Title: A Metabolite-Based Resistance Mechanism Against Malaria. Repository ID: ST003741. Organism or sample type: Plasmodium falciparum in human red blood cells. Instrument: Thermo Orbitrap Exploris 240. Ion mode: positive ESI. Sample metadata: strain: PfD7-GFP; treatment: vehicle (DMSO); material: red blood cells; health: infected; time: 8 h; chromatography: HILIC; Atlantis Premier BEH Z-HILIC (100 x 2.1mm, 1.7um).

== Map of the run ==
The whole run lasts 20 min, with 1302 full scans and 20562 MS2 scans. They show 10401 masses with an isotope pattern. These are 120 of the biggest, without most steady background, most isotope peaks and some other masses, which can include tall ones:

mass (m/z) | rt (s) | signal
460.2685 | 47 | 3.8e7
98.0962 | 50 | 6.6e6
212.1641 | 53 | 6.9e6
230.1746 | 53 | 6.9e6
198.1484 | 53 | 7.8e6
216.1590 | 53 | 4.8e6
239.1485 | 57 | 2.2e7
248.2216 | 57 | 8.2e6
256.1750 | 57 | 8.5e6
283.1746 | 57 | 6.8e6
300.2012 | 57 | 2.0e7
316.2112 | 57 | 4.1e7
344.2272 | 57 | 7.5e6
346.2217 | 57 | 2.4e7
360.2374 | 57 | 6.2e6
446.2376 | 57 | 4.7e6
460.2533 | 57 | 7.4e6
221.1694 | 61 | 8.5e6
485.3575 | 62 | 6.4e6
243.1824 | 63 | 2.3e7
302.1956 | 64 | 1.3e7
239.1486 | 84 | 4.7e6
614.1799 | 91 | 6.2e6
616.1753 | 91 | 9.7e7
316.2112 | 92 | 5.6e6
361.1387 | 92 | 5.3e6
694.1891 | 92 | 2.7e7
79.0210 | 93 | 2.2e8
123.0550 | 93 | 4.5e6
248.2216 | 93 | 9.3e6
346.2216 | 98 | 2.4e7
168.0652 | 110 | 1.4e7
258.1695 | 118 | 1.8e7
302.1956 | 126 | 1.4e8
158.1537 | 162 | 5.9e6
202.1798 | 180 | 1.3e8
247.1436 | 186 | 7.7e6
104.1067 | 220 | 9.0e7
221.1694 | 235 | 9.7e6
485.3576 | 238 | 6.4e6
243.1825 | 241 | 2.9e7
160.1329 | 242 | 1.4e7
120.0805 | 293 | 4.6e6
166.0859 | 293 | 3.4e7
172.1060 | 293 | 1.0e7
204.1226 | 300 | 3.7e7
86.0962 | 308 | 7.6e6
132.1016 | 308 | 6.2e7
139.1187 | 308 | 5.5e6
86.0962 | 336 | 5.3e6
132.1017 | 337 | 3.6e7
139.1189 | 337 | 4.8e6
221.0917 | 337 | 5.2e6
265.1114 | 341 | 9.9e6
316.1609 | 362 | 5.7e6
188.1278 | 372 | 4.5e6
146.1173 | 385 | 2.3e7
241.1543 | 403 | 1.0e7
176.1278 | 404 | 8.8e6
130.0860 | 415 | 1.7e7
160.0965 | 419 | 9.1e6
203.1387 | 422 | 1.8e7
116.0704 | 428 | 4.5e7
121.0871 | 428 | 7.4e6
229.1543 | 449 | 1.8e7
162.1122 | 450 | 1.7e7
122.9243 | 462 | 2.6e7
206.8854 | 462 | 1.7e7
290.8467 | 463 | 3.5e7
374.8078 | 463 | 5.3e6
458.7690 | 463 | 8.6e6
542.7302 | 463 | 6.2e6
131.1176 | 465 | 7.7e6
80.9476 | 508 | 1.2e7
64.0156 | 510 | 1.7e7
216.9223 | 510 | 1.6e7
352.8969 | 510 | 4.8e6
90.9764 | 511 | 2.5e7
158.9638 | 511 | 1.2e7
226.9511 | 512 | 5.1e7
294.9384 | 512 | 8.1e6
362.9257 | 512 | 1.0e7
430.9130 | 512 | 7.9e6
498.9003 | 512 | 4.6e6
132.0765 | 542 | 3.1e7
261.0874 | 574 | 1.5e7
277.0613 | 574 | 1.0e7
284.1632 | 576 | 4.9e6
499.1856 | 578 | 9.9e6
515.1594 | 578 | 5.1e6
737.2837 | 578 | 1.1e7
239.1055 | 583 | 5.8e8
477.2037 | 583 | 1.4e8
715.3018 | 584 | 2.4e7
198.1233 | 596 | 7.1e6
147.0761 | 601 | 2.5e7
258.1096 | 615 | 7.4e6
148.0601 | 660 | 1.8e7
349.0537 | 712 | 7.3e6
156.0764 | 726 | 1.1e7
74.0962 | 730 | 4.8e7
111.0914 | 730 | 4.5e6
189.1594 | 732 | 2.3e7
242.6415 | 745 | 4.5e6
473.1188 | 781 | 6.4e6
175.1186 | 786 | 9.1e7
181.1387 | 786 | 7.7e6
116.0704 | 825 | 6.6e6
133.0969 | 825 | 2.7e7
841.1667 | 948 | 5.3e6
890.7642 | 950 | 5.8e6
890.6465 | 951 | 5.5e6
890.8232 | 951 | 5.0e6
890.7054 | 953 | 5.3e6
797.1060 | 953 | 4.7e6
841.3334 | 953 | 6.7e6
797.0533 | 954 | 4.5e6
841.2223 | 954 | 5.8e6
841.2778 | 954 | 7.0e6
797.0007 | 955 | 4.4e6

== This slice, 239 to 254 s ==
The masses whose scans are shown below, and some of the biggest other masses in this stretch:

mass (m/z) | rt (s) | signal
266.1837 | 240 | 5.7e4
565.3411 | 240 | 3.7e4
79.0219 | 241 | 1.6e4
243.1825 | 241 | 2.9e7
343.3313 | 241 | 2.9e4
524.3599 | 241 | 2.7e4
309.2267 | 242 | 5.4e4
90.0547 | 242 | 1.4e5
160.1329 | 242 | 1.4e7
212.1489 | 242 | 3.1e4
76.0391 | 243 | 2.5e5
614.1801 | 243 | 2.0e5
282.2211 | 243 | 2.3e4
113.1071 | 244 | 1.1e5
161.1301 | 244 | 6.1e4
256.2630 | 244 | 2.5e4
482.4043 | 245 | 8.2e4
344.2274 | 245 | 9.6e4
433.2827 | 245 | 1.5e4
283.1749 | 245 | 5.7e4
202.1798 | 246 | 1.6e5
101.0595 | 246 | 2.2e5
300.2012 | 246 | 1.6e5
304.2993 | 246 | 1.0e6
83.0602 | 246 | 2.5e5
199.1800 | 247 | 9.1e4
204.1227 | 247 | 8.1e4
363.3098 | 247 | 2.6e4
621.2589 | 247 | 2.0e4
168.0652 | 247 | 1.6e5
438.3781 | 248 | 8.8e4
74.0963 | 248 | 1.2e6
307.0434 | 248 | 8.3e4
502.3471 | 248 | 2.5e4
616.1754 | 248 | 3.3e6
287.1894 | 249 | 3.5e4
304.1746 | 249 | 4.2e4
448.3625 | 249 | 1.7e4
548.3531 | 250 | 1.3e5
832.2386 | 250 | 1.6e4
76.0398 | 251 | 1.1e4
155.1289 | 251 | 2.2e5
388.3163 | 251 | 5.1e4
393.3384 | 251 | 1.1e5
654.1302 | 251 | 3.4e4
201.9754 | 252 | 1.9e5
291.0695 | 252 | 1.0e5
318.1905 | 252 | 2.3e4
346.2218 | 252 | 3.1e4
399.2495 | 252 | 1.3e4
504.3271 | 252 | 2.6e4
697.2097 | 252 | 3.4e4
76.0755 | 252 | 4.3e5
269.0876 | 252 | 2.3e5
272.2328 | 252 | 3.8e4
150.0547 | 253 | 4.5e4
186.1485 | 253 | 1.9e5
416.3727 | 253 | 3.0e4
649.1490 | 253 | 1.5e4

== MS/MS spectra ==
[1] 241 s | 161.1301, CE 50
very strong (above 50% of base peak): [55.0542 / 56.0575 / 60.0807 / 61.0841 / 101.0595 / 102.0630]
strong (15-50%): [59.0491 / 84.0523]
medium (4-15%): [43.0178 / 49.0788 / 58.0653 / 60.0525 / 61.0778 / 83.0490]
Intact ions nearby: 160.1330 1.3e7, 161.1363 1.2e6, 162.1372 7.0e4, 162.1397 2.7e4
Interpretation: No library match. No formula scored well. By mass alone: 101.0595 C5H9O2+, 60.0807 C3H10N+, 59.0491 C3H7O+, 55.0542 C4H7+, 43.0178 C2H3O+. The spectrum may be mixed.

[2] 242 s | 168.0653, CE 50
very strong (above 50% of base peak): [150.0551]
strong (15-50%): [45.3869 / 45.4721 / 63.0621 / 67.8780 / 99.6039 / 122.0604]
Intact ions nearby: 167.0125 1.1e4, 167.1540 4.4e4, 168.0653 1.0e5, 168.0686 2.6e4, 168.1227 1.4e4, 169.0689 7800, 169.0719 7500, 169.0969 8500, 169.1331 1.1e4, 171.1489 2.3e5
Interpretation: Ion C8H10NO3+, likely [M+H]+ of C8H9NO3; structure open.
Possible structures for C8H9NO3 [M+H]+ (probability):
  Pyridoxal, Cc1ncc(CO)c(C=O)c1O, p=37%
  something else, p=63%
Peak assignments:
  150.0551 C8H8NO2+ (H2O lost)
  122.0604 C7H8NO+ (CH2O2 lost)

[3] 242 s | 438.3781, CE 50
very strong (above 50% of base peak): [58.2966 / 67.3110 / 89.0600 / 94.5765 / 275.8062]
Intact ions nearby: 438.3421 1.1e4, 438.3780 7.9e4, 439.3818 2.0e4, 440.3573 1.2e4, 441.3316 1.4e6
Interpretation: Ion formula C23H52NO6+; adduct and structure open. A better scan would help confirm this. Much of the strong signal is not assigned to this ion.

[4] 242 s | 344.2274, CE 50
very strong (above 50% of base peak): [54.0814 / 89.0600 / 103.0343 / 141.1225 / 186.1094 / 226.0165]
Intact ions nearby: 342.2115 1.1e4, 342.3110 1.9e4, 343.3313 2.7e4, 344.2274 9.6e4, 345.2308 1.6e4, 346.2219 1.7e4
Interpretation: Tentatively heptaethylene glycol, OCCOCCOCCOCCOCCOCCOCCO (C14H30O8, [M+NH4]+). Much of the strong signal is not assigned to this ion.

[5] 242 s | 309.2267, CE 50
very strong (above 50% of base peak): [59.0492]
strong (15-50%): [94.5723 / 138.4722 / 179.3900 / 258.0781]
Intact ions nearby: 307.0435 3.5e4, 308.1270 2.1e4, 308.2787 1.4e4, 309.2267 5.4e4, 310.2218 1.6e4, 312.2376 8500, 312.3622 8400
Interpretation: Tentative composition C15H33O6+. A better scan would help confirm this. Much of the strong signal is not assigned to this ion.

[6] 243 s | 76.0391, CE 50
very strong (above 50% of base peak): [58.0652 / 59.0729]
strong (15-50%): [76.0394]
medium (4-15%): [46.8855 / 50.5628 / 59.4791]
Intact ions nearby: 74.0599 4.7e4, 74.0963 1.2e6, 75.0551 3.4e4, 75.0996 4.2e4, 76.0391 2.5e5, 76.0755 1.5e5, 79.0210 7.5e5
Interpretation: Ion formula C2H6NO2+; adduct and structure open. Much of the strong signal is not assigned to this ion.

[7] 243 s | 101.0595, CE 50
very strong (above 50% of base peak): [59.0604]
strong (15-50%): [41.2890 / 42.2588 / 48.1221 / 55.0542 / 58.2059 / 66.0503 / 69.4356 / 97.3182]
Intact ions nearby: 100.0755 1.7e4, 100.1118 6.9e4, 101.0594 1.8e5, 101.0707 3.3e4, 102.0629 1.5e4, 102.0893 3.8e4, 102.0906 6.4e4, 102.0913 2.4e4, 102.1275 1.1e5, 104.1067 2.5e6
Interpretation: Ion C5H9O2+, likely [M+H]+ of C5H8O2; structure open. Much of the strong signal is not assigned to this ion.

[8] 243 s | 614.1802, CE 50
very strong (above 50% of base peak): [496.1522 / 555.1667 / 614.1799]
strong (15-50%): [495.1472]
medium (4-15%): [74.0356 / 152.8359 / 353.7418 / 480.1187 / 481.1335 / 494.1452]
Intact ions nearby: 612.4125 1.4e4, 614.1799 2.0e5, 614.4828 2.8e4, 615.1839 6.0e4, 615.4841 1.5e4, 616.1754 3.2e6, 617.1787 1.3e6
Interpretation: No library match. No formula scored well.

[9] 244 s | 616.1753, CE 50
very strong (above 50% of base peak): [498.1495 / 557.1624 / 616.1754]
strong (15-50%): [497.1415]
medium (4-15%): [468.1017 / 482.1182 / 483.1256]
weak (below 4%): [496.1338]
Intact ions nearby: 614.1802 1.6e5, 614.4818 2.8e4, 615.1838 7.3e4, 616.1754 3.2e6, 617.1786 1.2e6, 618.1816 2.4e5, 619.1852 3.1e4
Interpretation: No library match. Formula candidates: C24H36NNaO14P+, score 0.26.

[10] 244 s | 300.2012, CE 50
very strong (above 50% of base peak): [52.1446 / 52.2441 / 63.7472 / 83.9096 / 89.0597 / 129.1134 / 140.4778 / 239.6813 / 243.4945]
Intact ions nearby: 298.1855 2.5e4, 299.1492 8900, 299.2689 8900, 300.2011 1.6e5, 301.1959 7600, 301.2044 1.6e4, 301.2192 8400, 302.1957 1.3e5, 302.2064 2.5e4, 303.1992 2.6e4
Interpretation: Tentative composition C12H30NO7+. A better scan would help confirm this. Much of the strong signal is not assigned to this ion.

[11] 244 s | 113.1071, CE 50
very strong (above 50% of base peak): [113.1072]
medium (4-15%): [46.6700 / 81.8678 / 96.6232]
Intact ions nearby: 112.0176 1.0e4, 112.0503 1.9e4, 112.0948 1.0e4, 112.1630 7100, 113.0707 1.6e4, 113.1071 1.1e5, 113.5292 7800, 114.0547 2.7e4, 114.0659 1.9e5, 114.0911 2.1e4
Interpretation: Ion formula C6H13N2+; adduct and structure open. A better scan would help confirm this.

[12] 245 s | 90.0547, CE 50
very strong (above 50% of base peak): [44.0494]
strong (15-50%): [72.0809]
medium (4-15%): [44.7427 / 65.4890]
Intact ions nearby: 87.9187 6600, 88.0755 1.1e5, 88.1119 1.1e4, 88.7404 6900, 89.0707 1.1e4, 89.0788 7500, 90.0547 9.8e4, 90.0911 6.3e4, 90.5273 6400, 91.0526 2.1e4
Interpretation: Tentatively Alanine, CC(N)C(=O)O (C3H7NO2, [M+H]+). Likely class: Carboxylic acids and derivatives.
Possible structures for C3H7NO2 [M+H]+ (probability):
  Alanine, CC(N)C(=O)O, p=51%
  Sarcosine, CNCC(=O)O, p=13%
  something else, p=36%
Peak assignments:
  44.0494 C2H6N+ (CH2O2 lost)

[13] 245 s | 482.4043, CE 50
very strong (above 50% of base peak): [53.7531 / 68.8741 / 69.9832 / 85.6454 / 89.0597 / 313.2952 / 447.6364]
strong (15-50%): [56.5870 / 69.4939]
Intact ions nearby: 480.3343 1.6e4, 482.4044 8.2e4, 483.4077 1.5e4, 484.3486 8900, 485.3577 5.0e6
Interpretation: Tentative composition C25H56NO7+. A better scan would help confirm this. Much of the strong signal is not assigned to this ion.

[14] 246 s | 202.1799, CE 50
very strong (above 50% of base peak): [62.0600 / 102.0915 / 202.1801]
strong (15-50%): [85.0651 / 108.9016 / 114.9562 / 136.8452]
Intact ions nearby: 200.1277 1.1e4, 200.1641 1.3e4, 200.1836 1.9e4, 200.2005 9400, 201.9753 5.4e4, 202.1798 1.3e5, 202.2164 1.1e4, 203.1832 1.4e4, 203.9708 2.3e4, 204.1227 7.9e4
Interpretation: [M+H]+ of C11H23NO2, probably 4-Hydroxy-1-(2-hydroxyethyl)-2,2,6,6-tetramethylpiperidine, CC1(C)CC(O)CC(C)(C)N1CCO. Likely class: Piperidines.
Possible structures for C11H23NO2 [M+H]+ (probability):
  4-Hydroxy-1-(2-hydroxyethyl)-2,2,6,6-tetramethylpiperidine, CC1(C)CC(O)CC(C)(C)N1CCO, p=75%
  1-(2-hydroxyethyl)-2,2,5,6-tetramethylpiperidin-4-ol, CC1C(O)CC(C)(C)N(CCO)C1C, p=4%
  1-(2-hydroxyethyl)-2,2,5,5-tetramethylpiperidin-4-ol, CC1(C)CN(CCO)C(C)(C)CC1O, p=4%
  something else, p=17%
Peak assignments:
  202.1801 precursor
  102.0915 C5H12NO+
  85.0651 C5H9O+
  62.0600 C2H8NO+

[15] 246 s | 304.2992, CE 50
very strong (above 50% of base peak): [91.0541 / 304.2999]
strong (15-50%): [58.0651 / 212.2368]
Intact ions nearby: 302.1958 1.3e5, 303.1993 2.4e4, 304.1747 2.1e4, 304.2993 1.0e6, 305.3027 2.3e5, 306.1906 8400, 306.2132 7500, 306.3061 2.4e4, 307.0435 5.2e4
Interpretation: Ion formula C21H38N+; adduct and structure open. Likely class: Benzene and substituted derivatives.
Peak assignments:
  304.2999 precursor
  212.2368 C14H30N+ (C7H8 lost)
  91.0541 C7H7+
  58.0651 C3H8N+

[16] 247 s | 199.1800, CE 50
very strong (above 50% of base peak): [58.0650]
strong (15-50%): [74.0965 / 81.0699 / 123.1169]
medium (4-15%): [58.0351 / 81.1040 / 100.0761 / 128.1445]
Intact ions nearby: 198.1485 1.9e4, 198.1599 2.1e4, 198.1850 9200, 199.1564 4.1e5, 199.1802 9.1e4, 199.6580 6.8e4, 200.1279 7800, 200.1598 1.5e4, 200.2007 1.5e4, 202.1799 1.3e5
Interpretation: Ion C11H23N2O+, likely [M+H]+ of C11H22N2O; structure open.
Possible structures for C11H22N2O [M+H]+ (probability):
  N-(2,2,6,6-tetramethylpiperidin-4-yl)acetamide, CC(=O)NC1CC(C)(C)NC(C)(C)C1, p=13%
  something else, p=87%
Peak assignments:
  123.1169 C9H15+ (C2H8N2O lost)
  100.0761 C5H10NO+ (C6H13N lost)
  81.0699 C6H9+
  74.0965 C4H12N+
  58.0650 C3H8N+

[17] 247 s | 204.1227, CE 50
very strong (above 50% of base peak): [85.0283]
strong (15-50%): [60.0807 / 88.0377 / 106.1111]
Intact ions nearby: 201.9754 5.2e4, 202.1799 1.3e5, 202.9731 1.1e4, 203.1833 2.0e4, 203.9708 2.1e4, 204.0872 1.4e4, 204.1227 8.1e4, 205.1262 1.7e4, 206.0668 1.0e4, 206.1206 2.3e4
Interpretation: Ion formula C9H18NO4+; adduct and structure open.
Peak assignments:
  85.0283 C4H5O2+
  60.0807 C3H10N+

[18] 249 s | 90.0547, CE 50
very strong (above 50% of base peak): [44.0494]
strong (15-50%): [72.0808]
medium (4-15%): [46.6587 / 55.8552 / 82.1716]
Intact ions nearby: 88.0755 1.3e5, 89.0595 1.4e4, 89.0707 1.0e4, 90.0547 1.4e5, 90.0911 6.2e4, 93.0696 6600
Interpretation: Tentatively Alanine, CC(N)C(=O)O (C3H7NO2, [M+H]+).
Possible structures for C3H7NO2 [M+H]+ (probability):
  Alanine, CC(N)C(=O)O, p=51%
  Sarcosine, CNCC(=O)O, p=13%
  something else, p=36%
Peak assignments:
  44.0494 C2H6N+ (CH2O2 lost)

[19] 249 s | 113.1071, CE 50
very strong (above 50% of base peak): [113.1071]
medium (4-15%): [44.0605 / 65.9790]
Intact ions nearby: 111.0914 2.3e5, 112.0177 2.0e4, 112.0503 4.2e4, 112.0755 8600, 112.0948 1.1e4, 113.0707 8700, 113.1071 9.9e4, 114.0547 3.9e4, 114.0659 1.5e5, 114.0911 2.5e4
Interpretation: Ion formula C6H13N2+; adduct and structure open. A better scan would help confirm this.

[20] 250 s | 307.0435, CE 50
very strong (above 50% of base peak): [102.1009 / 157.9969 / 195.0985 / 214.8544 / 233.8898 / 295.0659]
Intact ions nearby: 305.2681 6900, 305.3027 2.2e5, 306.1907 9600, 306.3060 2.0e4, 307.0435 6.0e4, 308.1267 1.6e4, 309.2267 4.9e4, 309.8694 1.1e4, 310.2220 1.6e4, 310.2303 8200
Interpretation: Ion formula C10H12KN4O5+; adduct and structure open. Another ion of the same compound would help confirm this. Much of the strong signal is not assigned to this ion.

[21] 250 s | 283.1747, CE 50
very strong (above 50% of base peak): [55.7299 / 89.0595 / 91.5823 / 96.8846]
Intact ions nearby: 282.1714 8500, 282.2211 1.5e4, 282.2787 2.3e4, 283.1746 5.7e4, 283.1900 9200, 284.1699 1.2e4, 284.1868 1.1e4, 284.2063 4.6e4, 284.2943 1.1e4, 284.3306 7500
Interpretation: Ion formula C12H27O7+; adduct and structure open. A better scan would help confirm this. Much of the strong signal is not assigned to this ion.

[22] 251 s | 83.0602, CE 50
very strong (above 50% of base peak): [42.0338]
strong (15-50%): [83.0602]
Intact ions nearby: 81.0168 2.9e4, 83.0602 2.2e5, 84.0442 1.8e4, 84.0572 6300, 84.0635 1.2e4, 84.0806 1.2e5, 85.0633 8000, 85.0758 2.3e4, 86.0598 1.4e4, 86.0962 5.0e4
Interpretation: Ion formula C4H7N2+; adduct and structure open. A better scan would help confirm this.
Peak assignments:
  83.0602 precursor
  42.0338 C2H4N+ (C2H3N lost)

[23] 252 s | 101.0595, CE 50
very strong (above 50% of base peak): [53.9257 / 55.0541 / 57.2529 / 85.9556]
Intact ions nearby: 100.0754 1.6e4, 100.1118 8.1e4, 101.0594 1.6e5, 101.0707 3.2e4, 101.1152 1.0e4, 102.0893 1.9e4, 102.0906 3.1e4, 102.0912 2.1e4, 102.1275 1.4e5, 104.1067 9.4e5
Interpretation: Ion formula C5H9O2+; adduct and structure open. Much of the strong signal is not assigned to this ion.

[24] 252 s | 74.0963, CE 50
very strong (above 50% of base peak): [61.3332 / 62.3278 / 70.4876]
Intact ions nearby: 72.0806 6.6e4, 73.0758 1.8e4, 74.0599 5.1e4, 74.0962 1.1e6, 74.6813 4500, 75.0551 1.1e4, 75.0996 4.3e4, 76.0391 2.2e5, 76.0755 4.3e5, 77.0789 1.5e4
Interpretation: Ion formula C4H12N+; adduct and structure open. A better scan would help confirm this. Much of the strong signal is not assigned to this ion.

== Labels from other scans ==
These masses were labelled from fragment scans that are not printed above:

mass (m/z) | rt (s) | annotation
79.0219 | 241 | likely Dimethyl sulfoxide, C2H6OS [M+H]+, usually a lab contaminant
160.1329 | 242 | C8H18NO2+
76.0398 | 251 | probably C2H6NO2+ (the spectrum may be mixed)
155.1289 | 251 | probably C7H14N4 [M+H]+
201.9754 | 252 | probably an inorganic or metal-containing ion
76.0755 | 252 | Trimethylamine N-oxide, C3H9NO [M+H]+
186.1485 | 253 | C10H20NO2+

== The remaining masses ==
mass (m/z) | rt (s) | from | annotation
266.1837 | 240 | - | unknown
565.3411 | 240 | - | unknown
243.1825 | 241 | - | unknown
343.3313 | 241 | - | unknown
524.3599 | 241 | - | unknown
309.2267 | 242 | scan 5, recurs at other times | tentatively C15H33O6+ (the spectrum may be mixed) (perhaps background, or a peak's tail)
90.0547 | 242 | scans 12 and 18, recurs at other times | tentatively Alanine, C3H7NO2 [M+H]+ (perhaps background, or a peak's tail)
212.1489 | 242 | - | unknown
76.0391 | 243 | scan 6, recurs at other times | probably C2H6NO2+ (the spectrum may be mixed) (perhaps background, or a peak's tail)
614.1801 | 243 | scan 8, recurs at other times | unknown (perhaps background, or a peak's tail)
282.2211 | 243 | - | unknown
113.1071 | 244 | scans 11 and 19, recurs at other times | probably C6H13N2+ (perhaps background, or a peak's tail)
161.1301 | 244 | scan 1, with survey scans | probably an isotope peak of 160.1329
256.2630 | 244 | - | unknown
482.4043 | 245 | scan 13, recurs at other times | tentatively C25H56NO7+ (the spectrum may be mixed) (perhaps background, or a peak's tail)
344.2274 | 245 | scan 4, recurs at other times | tentatively heptaethylene glycol, C14H30O8 [M+NH4]+ (the spectrum may be mixed), usually a lab contaminant (perhaps background, or a peak's tail)
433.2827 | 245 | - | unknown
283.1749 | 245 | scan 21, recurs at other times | probably C12H27O7+ (the spectrum may be mixed) (perhaps background, or a peak's tail)
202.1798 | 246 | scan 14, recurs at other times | likely 4-Hydroxy-1-(2-hydroxyethyl)-2,2,6,6-tetramethylpiperidine, C11H23NO2 [M+H]+, usually a lab contaminant (perhaps background, or a peak's tail)
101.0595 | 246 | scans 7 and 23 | probably C5H8O2 [M+H]+ (the spectrum may be mixed)
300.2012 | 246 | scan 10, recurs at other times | tentatively C12H30NO7+ (the spectrum may be mixed) (perhaps background, or a peak's tail)
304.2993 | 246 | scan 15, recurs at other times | C21H38N+ (perhaps background, or a peak's tail)
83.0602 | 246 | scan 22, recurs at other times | probably C4H7N2+ (perhaps background, or a peak's tail)
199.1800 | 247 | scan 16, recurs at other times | probably C11H22N2O [M+H]+ (perhaps background, or a peak's tail)
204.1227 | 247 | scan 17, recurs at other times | C9H18NO4+ (perhaps background, or a peak's tail)
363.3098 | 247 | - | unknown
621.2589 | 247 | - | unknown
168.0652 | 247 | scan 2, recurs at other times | probably C8H9NO3 [M+H]+ (perhaps background, or a peak's tail)
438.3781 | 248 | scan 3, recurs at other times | probably C23H52NO6+ (the spectrum may be mixed) (perhaps background, or a peak's tail)
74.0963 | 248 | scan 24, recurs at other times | probably C4H12N+ (the spectrum may be mixed) (perhaps background, or a peak's tail)
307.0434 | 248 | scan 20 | probably C10H12KN4O5+ (the spectrum may be mixed), which with 269.0876 and 291.0695 fits [M+K]+ of C10H12N4O5
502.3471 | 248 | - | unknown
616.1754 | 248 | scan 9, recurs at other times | unknown (perhaps background, or a peak's tail)
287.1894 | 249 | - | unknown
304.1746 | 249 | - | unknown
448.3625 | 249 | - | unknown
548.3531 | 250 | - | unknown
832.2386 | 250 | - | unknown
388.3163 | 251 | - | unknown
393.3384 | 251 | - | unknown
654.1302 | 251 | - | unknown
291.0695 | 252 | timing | probably [M+Na]+ of the molecule that gives 307.0434 (C10H12N4O5)
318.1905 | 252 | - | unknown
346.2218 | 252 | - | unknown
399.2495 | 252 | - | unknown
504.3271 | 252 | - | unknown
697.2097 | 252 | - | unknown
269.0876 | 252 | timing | probably [M+H]+ of the molecule that gives 307.0434 (C10H12N4O5)
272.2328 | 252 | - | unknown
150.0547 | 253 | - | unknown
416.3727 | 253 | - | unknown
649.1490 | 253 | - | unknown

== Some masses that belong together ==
- At 248 s, 3 masses probably come from one molecule, C10H12N4O5: 307.0434 [M+K]+, 269.0876 [M+H]+ and 291.0695 [M+Na]+.